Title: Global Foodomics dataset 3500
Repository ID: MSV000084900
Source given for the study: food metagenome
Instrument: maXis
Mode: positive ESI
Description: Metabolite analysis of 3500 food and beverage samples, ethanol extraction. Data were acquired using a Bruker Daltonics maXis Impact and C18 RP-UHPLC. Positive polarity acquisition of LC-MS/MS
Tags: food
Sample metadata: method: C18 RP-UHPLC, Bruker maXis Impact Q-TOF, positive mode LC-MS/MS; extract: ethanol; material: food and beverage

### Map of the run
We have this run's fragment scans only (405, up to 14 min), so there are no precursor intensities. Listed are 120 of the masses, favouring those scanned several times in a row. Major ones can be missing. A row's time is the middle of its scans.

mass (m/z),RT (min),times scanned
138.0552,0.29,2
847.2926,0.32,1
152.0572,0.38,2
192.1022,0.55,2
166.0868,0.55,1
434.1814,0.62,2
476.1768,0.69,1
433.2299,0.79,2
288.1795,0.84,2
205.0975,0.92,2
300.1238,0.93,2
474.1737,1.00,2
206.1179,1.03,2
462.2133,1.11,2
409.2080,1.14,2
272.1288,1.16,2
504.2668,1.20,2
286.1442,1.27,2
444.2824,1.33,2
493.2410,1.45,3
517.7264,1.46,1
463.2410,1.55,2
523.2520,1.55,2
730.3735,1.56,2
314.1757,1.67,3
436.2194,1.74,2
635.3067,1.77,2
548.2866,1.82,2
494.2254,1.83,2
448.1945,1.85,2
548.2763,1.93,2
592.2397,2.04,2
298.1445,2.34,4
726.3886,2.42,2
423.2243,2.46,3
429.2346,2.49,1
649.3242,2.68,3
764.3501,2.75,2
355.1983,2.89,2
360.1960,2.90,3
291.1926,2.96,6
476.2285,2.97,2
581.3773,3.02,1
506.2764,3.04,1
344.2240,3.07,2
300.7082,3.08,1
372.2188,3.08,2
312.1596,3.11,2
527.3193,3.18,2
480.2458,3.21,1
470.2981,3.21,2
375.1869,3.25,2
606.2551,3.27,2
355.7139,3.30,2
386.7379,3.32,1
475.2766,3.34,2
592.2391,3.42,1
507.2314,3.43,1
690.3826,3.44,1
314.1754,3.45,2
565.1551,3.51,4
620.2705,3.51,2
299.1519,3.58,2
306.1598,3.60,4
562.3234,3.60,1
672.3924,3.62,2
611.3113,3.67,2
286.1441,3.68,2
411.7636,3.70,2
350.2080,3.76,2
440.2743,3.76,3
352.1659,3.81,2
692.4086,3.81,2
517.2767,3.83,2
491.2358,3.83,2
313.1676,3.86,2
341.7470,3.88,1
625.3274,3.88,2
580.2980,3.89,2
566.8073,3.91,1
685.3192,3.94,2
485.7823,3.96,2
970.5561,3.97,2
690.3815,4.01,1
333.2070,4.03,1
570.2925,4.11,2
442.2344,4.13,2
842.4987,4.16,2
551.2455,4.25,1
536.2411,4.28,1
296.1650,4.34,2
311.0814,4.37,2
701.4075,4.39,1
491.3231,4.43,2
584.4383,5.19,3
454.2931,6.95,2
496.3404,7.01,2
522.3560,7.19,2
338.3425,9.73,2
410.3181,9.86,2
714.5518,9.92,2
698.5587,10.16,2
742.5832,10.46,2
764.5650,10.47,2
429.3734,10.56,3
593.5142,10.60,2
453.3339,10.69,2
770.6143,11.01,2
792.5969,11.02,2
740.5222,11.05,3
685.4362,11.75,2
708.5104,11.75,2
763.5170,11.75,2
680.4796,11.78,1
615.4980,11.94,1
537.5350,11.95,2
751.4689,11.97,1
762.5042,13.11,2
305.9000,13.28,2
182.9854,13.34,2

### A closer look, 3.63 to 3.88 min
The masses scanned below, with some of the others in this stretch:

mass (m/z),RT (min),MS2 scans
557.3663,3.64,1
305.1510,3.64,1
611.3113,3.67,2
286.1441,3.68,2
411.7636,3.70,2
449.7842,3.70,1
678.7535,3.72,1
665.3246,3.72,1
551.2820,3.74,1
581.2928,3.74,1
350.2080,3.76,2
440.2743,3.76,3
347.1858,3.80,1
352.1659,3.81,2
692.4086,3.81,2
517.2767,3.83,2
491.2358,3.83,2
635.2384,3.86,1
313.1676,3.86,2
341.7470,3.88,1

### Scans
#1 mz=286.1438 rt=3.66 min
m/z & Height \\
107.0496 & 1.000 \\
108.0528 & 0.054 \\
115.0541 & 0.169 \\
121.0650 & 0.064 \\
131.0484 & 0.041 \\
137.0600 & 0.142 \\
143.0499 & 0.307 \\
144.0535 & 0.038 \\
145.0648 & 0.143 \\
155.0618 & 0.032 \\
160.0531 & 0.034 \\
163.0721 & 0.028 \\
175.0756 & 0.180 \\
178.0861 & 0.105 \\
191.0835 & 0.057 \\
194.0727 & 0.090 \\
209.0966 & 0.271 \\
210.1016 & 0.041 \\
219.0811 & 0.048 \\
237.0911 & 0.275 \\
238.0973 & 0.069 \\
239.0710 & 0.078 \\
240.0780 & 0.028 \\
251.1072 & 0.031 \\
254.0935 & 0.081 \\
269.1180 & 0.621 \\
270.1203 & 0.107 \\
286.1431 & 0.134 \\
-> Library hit: Coclaurine; C17H19NO3; [M+H]+; COc1cc2c(cc1O)C(Cc1ccc(O)cc1)NCC2.
Peaks:
  286.1431 = C17H20NO3+ precursor
  269.1180 = C17H17O3+
  237.0911 = C16H13O2+
  219.0811 = C16H11O+
  209.0966 = C15H13O+
  178.0861 = C10H12NO2+ (piece *C1NCCc2cc(OC)c(O)cc21)
  175.0756 = C11H11O2+
  145.0648 = C10H9O+
  143.0499 = C10H7O+
  137.0600 = C8H9O2+
  121.0650 = C8H9O+
  115.0541 = C9H7+
  107.0496 = C7H7O+ hydroxybenzyl

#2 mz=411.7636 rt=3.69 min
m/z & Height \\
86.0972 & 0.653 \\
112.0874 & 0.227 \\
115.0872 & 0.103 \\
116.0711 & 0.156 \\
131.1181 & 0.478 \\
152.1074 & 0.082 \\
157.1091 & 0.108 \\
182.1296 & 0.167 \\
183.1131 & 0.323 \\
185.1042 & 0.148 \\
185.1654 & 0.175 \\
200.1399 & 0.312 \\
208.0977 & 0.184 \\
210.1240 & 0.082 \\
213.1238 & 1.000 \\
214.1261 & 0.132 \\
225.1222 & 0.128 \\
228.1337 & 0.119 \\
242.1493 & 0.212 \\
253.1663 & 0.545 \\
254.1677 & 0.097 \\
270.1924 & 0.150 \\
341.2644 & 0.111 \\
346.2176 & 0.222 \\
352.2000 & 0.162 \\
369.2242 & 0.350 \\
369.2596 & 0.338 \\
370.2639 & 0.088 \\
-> Small ions: 157.1091 C6H13N4O+, 152.1074 C9H14NO+, 116.0711 C5H10NO2+, 115.0872 C5H11N2O+, 112.0874 C5H10N3+, 86.0972 C5H12N+.

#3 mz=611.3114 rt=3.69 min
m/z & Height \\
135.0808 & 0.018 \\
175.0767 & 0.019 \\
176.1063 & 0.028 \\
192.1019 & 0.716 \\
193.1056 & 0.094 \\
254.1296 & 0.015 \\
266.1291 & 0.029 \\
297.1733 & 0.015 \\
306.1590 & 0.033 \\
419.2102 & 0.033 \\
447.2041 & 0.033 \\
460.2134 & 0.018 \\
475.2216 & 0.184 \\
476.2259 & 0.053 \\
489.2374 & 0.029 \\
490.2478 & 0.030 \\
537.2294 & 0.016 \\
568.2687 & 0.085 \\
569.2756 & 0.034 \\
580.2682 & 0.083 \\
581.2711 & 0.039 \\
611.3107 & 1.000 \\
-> Likely formula C37H42N2O6 ([M+H]+, ion C37H43N2O6+). (p = 0.99).
Peaks:
  611.3107 = C37H43N2O6+ precursor
  192.1019 = C11H14NO2+
Possible structures for C37H42N2O6 [M+H]+ (probability):
  Isoliensinine, COc1ccc(CC2c3cc(Oc4cc(CC5c6cc(O)c(OC)cc6CCN5C)ccc4O)c(OC)cc3CCN2C)cc1: 0.27
  COc1ccc(CC2c3cc(Oc4ccc(CC5c6cc(O)c(OC)cc6CCN5C)cc4O)c(OC)cc3CCN2C)cc1 (in silico): 0.06
  not listed: 0.67

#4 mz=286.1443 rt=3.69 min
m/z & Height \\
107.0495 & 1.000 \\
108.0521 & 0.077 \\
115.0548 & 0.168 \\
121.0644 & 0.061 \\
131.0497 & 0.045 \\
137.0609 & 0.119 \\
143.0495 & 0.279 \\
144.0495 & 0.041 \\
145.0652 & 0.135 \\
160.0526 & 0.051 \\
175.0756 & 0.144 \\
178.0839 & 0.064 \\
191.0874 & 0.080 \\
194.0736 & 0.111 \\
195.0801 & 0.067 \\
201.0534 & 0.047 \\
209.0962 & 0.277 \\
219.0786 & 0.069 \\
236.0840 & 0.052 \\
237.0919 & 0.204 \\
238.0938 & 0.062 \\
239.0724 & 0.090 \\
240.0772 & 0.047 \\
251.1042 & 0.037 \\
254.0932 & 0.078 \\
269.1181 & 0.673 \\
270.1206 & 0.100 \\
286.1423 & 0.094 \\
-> Neutral formula C17H19NO3 ([M+H]+); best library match Coclaurine, SMILES COc1cc2c(cc1O)C(Cc1ccc(O)cc1)NCC2.
Peaks:
  286.1423 = C17H20NO3+ precursor
  269.1181 = C17H17O3+
  237.0919 = C16H13O2+
  209.0962 = C15H13O+
  194.0736 = C14H10O+•
  175.0756 = C11H11O2+
  145.0652 = C10H9O+
  143.0495 = C10H7O+
  137.0609 = C8H9O2+
  131.0497 = C9H7O+
  121.0644 = C8H9O+
  115.0548 = C9H7+
  107.0495 = C7H7O+ hydroxybenzyl

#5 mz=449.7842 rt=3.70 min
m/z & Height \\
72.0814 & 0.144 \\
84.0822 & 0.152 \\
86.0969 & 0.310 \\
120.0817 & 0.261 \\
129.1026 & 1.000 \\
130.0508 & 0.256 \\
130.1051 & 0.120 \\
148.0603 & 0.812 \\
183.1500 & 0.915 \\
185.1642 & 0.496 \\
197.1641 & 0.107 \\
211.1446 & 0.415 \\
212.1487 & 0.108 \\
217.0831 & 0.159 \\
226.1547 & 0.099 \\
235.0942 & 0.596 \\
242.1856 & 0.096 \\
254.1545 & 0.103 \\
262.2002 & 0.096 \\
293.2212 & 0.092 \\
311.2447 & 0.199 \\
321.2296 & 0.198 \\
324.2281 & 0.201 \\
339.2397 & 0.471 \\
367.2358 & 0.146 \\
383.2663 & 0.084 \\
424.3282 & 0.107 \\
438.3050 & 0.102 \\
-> Small ions: 130.0508 C5H8NO3+, 129.1026 C6H13N2O+, 120.0817 C8H10N+, 86.0969 C5H12N+, 72.0814 C4H10N+.

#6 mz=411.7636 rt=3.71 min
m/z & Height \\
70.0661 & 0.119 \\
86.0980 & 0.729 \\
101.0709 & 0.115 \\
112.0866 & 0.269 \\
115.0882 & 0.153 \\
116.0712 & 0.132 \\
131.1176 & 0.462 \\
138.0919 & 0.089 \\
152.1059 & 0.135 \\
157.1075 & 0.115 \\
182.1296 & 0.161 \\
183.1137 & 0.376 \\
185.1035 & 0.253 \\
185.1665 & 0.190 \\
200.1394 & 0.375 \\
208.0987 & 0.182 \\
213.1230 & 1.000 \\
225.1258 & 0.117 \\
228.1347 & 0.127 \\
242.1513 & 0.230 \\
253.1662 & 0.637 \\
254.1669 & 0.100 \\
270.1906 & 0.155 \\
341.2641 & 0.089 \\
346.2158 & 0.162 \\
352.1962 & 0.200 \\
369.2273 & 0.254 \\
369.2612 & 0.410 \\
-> Small ions: 138.0919 C8H12NO+, 116.0712 C5H10NO2+, 112.0866 C5H10N3+, 101.0709 C4H9N2O+, 70.0661 C4H8N+.

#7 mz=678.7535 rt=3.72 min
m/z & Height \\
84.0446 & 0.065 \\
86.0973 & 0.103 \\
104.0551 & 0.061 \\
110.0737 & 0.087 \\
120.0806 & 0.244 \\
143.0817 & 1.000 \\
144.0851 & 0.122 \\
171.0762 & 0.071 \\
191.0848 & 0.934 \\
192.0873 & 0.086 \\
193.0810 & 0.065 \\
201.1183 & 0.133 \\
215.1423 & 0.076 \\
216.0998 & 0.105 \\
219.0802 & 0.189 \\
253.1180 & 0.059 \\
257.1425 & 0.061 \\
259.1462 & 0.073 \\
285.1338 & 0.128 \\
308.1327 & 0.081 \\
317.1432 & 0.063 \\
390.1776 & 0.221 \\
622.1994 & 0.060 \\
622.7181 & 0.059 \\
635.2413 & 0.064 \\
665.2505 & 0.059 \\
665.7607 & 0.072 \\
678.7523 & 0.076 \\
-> Small ions: 143.0817 C6H11N2O2+, 120.0806 C8H10N+, 86.0973 C5H12N+, 84.0446 C4H6NO+.

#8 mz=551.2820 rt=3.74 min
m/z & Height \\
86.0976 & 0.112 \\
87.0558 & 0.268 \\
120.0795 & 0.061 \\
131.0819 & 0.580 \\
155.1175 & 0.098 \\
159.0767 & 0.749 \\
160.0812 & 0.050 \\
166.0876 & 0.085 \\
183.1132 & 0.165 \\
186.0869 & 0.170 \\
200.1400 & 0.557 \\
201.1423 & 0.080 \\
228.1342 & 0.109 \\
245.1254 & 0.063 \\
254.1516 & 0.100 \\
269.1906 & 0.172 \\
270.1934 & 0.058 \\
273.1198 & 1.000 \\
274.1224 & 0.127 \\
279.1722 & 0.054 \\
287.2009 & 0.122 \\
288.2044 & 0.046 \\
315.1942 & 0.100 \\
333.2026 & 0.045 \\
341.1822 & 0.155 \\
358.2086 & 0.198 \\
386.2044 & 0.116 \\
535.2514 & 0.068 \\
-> Small ions: 166.0876 C9H12NO2+, 159.0767 C6H11N2O3+, 131.0819 C5H11N2O2+, 87.0558 C3H7N2O+.

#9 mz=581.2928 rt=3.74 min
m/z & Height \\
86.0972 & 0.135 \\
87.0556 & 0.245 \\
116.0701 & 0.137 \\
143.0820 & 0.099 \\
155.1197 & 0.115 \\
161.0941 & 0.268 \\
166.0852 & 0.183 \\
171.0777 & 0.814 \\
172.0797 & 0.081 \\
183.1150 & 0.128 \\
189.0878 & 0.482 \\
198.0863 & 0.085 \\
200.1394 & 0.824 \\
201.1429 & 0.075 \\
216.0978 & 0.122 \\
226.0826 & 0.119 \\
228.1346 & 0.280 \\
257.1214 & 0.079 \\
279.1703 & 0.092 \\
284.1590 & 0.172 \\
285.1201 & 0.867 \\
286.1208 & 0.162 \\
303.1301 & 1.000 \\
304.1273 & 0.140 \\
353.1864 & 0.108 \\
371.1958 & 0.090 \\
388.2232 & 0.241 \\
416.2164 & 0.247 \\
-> Ion formula probably C26H41N6O9+. (p = 0.52).
Peaks:
  416.2164 = C17H30N5O7+
  353.1864 = C21H25N2O3+
  304.1273 = C10H18N5O6+
  303.1301 = C11H19N4O6+
  228.1346 = C10H18N3O3+
  226.0826 = C9H12N3O4+
  216.0978 = C8H14N3O4+
  200.1394 = C9H18N3O2+
  189.0878 = C7H13N2O4+
  171.0777 = C7H11N2O3+
  166.0852 = C7H10N4O+•
  143.0820 = C6H11N2O2+
  116.0701 = C5H10NO2+
  87.0556 = C3H7N2O+
  86.0972 = C5H12N+
Possible structures for C26H40N6O9 [M+H]+ (probability):
  CC(C)CC(NC(=O)C(NC(=O)C(N)CO)C(C)O)C(=O)NC(CC(N)=O)C(=O)NC(Cc1ccccc1)C(=O)O: 0.12
  CCC(C)C(N)C(=O)NC(CC(N)=O)C(=O)NC(CO)C(=O)NC(C(=O)NC(Cc1ccccc1)C(=O)O)C(C)O (in silico): 0.06
  not listed: 0.82

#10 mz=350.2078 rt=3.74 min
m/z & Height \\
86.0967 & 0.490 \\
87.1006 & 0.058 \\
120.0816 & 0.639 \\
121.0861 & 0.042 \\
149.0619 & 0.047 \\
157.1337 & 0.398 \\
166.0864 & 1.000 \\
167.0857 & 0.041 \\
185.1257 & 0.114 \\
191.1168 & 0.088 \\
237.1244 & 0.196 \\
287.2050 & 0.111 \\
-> [M+H]+ of C18H27N3O4; probably Ile-Ala-Phe, CCC(C)C(N)C(=O)NC(C)C(=O)NC(Cc1ccccc1)C(=O)O or a near isomer. (p = 0.71). Class: Polypeptides.
Peaks:
  237.1244 = C12H17N2O3+
  167.0857 = C13H11+
  166.0864 = C9H12NO2+
  157.1337 = C8H17N2O+
  120.0816 = C8H10N+
  86.0967 = C5H12N+

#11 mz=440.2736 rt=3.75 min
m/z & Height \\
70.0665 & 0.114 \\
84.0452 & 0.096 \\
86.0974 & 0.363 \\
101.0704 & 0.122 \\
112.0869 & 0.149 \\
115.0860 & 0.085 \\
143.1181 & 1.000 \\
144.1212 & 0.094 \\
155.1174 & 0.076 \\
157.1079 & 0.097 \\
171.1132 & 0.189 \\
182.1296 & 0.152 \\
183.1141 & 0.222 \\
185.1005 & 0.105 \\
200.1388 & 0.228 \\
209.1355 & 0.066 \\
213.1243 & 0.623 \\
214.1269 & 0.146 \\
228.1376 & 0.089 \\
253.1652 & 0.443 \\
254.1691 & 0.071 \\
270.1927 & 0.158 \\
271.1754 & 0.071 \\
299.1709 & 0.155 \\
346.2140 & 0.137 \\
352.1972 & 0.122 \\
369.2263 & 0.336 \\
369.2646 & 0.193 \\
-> Small ions: 112.0869 C5H10N3+, 86.0974 C5H12N+, 84.0452 C4H6NO+.

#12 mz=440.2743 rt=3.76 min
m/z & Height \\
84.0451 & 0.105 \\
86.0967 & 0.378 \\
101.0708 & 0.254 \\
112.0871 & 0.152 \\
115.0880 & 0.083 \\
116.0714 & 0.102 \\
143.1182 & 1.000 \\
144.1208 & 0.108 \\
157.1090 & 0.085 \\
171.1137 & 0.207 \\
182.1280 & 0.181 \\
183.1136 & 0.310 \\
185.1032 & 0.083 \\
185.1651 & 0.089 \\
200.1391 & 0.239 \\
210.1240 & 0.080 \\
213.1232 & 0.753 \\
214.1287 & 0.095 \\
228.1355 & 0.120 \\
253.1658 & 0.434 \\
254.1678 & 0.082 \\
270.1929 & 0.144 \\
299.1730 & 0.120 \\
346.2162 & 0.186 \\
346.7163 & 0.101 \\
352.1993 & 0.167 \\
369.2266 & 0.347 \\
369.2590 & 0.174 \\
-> Small ions: 171.1137 C8H15N2O2+, 157.1090 C6H13N4O+, 116.0714 C5H10NO2+, 112.0871 C5H10N3+, 101.0708 C4H9N2O+, 86.0967 C5H12N+, 84.0451 C4H6NO+.

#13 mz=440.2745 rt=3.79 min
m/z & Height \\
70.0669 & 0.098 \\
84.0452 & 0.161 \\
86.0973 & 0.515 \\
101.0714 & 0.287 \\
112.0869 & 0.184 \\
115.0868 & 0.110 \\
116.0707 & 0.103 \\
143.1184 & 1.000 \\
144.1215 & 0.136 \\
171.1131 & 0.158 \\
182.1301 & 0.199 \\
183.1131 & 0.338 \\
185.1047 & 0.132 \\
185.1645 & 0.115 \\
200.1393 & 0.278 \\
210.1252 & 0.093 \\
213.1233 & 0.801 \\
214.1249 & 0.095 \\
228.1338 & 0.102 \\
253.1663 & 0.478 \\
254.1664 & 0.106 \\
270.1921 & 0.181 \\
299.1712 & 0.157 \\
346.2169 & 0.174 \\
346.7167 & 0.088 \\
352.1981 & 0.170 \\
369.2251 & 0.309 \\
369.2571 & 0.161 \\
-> Small ions: 143.1184 C7H15N2O+, 116.0707 C5H10NO2+, 115.0868 C5H11N2O+, 112.0869 C5H10N3+, 101.0714 C4H9N2O+, 86.0973 C5H12N+, 84.0452 C4H6NO+.

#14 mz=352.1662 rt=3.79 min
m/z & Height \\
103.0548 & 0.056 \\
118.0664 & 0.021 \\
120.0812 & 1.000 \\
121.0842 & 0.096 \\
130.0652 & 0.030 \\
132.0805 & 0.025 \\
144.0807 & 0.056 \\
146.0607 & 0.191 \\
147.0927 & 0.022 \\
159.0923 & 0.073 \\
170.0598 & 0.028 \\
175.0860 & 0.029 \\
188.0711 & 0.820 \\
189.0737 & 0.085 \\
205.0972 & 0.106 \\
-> C20H21N3O3, seen as [M+H]+. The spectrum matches H-phe-trp-oh, NC(Cc1ccccc1)C(=O)NC(Cc1c[nH]c2ccccc12)C(=O)O (MSI level 2).
Peaks:
  205.0972 = C11H13N2O2+ (piece *NC(Cc1c[nH]c2ccccc12)C(=O)O)
  188.0711 = C11H10NO2+ (piece *C(Cc1c[nH]c2ccccc12)C(=O)O)
  159.0923 = C10H11N2+ tryptophan immonium
  146.0607 = C9H8NO+
  130.0652 = C9H8N+ indolylmethyl (quinolinium)
  120.0812 = C8H10N+ phenylalanine immonium
  103.0548 = C8H7+

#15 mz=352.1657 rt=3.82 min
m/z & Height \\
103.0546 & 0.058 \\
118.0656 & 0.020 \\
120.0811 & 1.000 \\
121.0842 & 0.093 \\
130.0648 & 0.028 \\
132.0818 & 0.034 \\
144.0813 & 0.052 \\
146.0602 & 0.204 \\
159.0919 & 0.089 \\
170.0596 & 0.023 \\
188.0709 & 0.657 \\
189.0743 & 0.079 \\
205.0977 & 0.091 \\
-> Neutral formula C20H21N3O3 ([M+H]+); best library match H-phe-trp-oh, SMILES NC(Cc1ccccc1)C(=O)NC(Cc1c[nH]c2ccccc12)C(=O)O.
Peaks:
  205.0977 = C11H13N2O2+ (piece *NC(Cc1c[nH]c2ccccc12)C(=O)O)
  188.0709 = C11H10NO2+ (piece *C(Cc1c[nH]c2ccccc12)C(=O)O)
  159.0919 = C10H11N2+ tryptophan immonium
  146.0602 = C9H8NO+
  130.0648 = C9H8N+ indolylmethyl (quinolinium)
  120.0811 = C8H10N+ phenylalanine immonium
  103.0546 = C8H7+

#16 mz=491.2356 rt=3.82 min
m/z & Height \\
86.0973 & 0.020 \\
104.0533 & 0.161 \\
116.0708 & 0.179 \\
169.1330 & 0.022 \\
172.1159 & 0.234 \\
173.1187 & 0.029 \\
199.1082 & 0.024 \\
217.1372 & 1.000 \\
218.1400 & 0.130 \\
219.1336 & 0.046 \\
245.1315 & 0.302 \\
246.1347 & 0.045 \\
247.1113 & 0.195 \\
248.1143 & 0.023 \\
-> Composition C21H39N4O5S2+; not identified further. (p = 0.99).
Peaks:
  217.1372 = C10H21N2OS+
  172.1159 = C9H18NS+
  116.0708 = C5H10NO2+
  104.0533 = C4H10NS+

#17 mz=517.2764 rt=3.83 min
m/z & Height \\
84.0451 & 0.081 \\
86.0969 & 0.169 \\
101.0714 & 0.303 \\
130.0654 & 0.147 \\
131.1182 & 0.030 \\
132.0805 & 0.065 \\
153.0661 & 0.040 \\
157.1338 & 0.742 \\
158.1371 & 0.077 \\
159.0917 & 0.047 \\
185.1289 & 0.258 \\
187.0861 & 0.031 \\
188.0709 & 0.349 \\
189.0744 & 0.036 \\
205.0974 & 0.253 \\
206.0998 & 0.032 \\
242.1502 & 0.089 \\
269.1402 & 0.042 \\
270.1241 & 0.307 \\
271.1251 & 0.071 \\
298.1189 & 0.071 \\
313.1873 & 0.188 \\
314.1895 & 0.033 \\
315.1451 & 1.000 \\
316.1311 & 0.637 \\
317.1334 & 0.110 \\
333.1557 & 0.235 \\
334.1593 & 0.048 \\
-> Likely formula C25H36N6O6 ([M+H]+, ion C25H37N6O6+). (p = 0.99).
Peaks:
  333.1557 = C16H21N4O4+
  316.1311 = C16H18N3O4+
  315.1451 = C16H19N4O3+
  313.1873 = C14H25N4O4+
  298.1189 = C16H16N3O3+
  270.1241 = C15H16N3O2+
  242.1502 = C11H20N3O3+
  205.0974 = C11H13N2O2+
  188.0709 = C11H10NO2+
  185.1289 = C9H17N2O2+
  159.0917 = C10H11N2+
  157.1338 = C8H17N2O+
  153.0661 = C7H9N2O2+
  132.0805 = C9H10N+
  130.0654 = C9H8N+
  101.0714 = C4H9N2O+
  86.0969 = C5H12N+
  84.0451 = C4H6NO+
Possible structures for C25H36N6O6 [M+H]+ (probability):
  CC(C)CC(NC(=O)C(C)N)C(=O)NC(CCC(N)=O)C(=O)NC(Cc1c[nH]c2ccccc12)C(=O)O (in silico): 0.10
  CCC(C)C(NC(=O)C(C)N)C(=O)NC(CCC(N)=O)C(=O)NC(Cc1c[nH]c2ccccc12)C(=O)O (in silico): 0.06
  not listed: 0.84

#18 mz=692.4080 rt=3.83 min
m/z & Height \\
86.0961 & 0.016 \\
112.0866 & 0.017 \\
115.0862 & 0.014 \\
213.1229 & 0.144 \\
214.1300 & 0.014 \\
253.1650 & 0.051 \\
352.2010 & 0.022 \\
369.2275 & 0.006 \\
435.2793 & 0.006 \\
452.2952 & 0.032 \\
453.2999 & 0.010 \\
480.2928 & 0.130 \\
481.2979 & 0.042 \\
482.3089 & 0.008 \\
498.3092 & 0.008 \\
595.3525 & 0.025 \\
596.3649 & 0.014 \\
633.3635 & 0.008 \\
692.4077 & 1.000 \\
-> Ion formula probably C30H62NO16+. A better scan would help confirm this.

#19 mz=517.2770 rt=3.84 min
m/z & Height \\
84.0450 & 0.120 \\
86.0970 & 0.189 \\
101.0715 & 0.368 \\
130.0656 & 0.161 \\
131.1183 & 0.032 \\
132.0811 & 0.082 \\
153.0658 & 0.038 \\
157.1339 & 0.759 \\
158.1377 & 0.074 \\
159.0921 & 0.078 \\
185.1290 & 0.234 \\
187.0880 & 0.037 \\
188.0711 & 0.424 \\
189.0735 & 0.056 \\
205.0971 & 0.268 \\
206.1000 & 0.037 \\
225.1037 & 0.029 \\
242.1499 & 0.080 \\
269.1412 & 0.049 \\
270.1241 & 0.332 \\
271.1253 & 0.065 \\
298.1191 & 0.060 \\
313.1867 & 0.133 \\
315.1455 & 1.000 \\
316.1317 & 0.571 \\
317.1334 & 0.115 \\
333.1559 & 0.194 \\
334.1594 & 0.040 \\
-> Likely formula C25H36N6O6 ([M+H]+, ion C25H37N6O6+). (p = 0.99).
Peaks:
  333.1559 = C16H21N4O4+
  315.1455 = C16H19N4O3+
  313.1867 = C14H25N4O4+
  298.1191 = C16H16N3O3+
  270.1241 = C15H16N3O2+
  269.1412 = C15H17N4O+
  242.1499 = C11H20N3O3+
  205.0971 = C11H13N2O2+
  188.0711 = C11H10NO2+
  185.1290 = C9H17N2O2+
  159.0921 = C10H11N2+
  157.1339 = C8H17N2O+
  132.0811 = C9H10N+
  130.0656 = C9H8N+
  101.0715 = C4H9N2O+
  86.0970 = C5H12N+
  84.0450 = C4H6NO+
Possible structures for C25H36N6O6 [M+H]+ (probability):
  CC(C)CC(NC(=O)C(C)N)C(=O)NC(CCC(N)=O)C(=O)NC(Cc1c[nH]c2ccccc12)C(=O)O (in silico): 0.10
  CCC(C)C(NC(=O)C(C)N)C(=O)NC(CCC(N)=O)C(=O)NC(Cc1c[nH]c2ccccc12)C(=O)O (in silico): 0.06
  not listed: 0.84

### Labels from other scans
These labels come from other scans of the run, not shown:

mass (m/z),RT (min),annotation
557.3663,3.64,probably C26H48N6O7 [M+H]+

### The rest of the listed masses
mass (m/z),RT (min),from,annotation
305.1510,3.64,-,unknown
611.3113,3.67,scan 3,probably C37H42N2O6 [M+H]+
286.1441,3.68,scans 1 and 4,"putatively Coclaurine, C17H19NO3 [M+H]+"
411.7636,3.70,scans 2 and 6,unknown
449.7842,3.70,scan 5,unknown
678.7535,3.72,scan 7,unknown
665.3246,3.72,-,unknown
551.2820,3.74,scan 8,unknown
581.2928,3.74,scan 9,tentatively C26H41N6O9+
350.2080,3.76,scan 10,"likely Ile-Ala-Phe or an isomer, C18H27N3O4 [M+H]+"
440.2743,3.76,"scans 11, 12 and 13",unknown
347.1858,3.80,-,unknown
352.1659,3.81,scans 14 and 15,"putatively H-phe-trp-oh, C20H21N3O3 [M+H]+"
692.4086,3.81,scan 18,tentatively C30H62NO16+
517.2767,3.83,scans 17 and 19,probably C25H36N6O6 [M+H]+
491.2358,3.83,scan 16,C21H39N4O5S2+
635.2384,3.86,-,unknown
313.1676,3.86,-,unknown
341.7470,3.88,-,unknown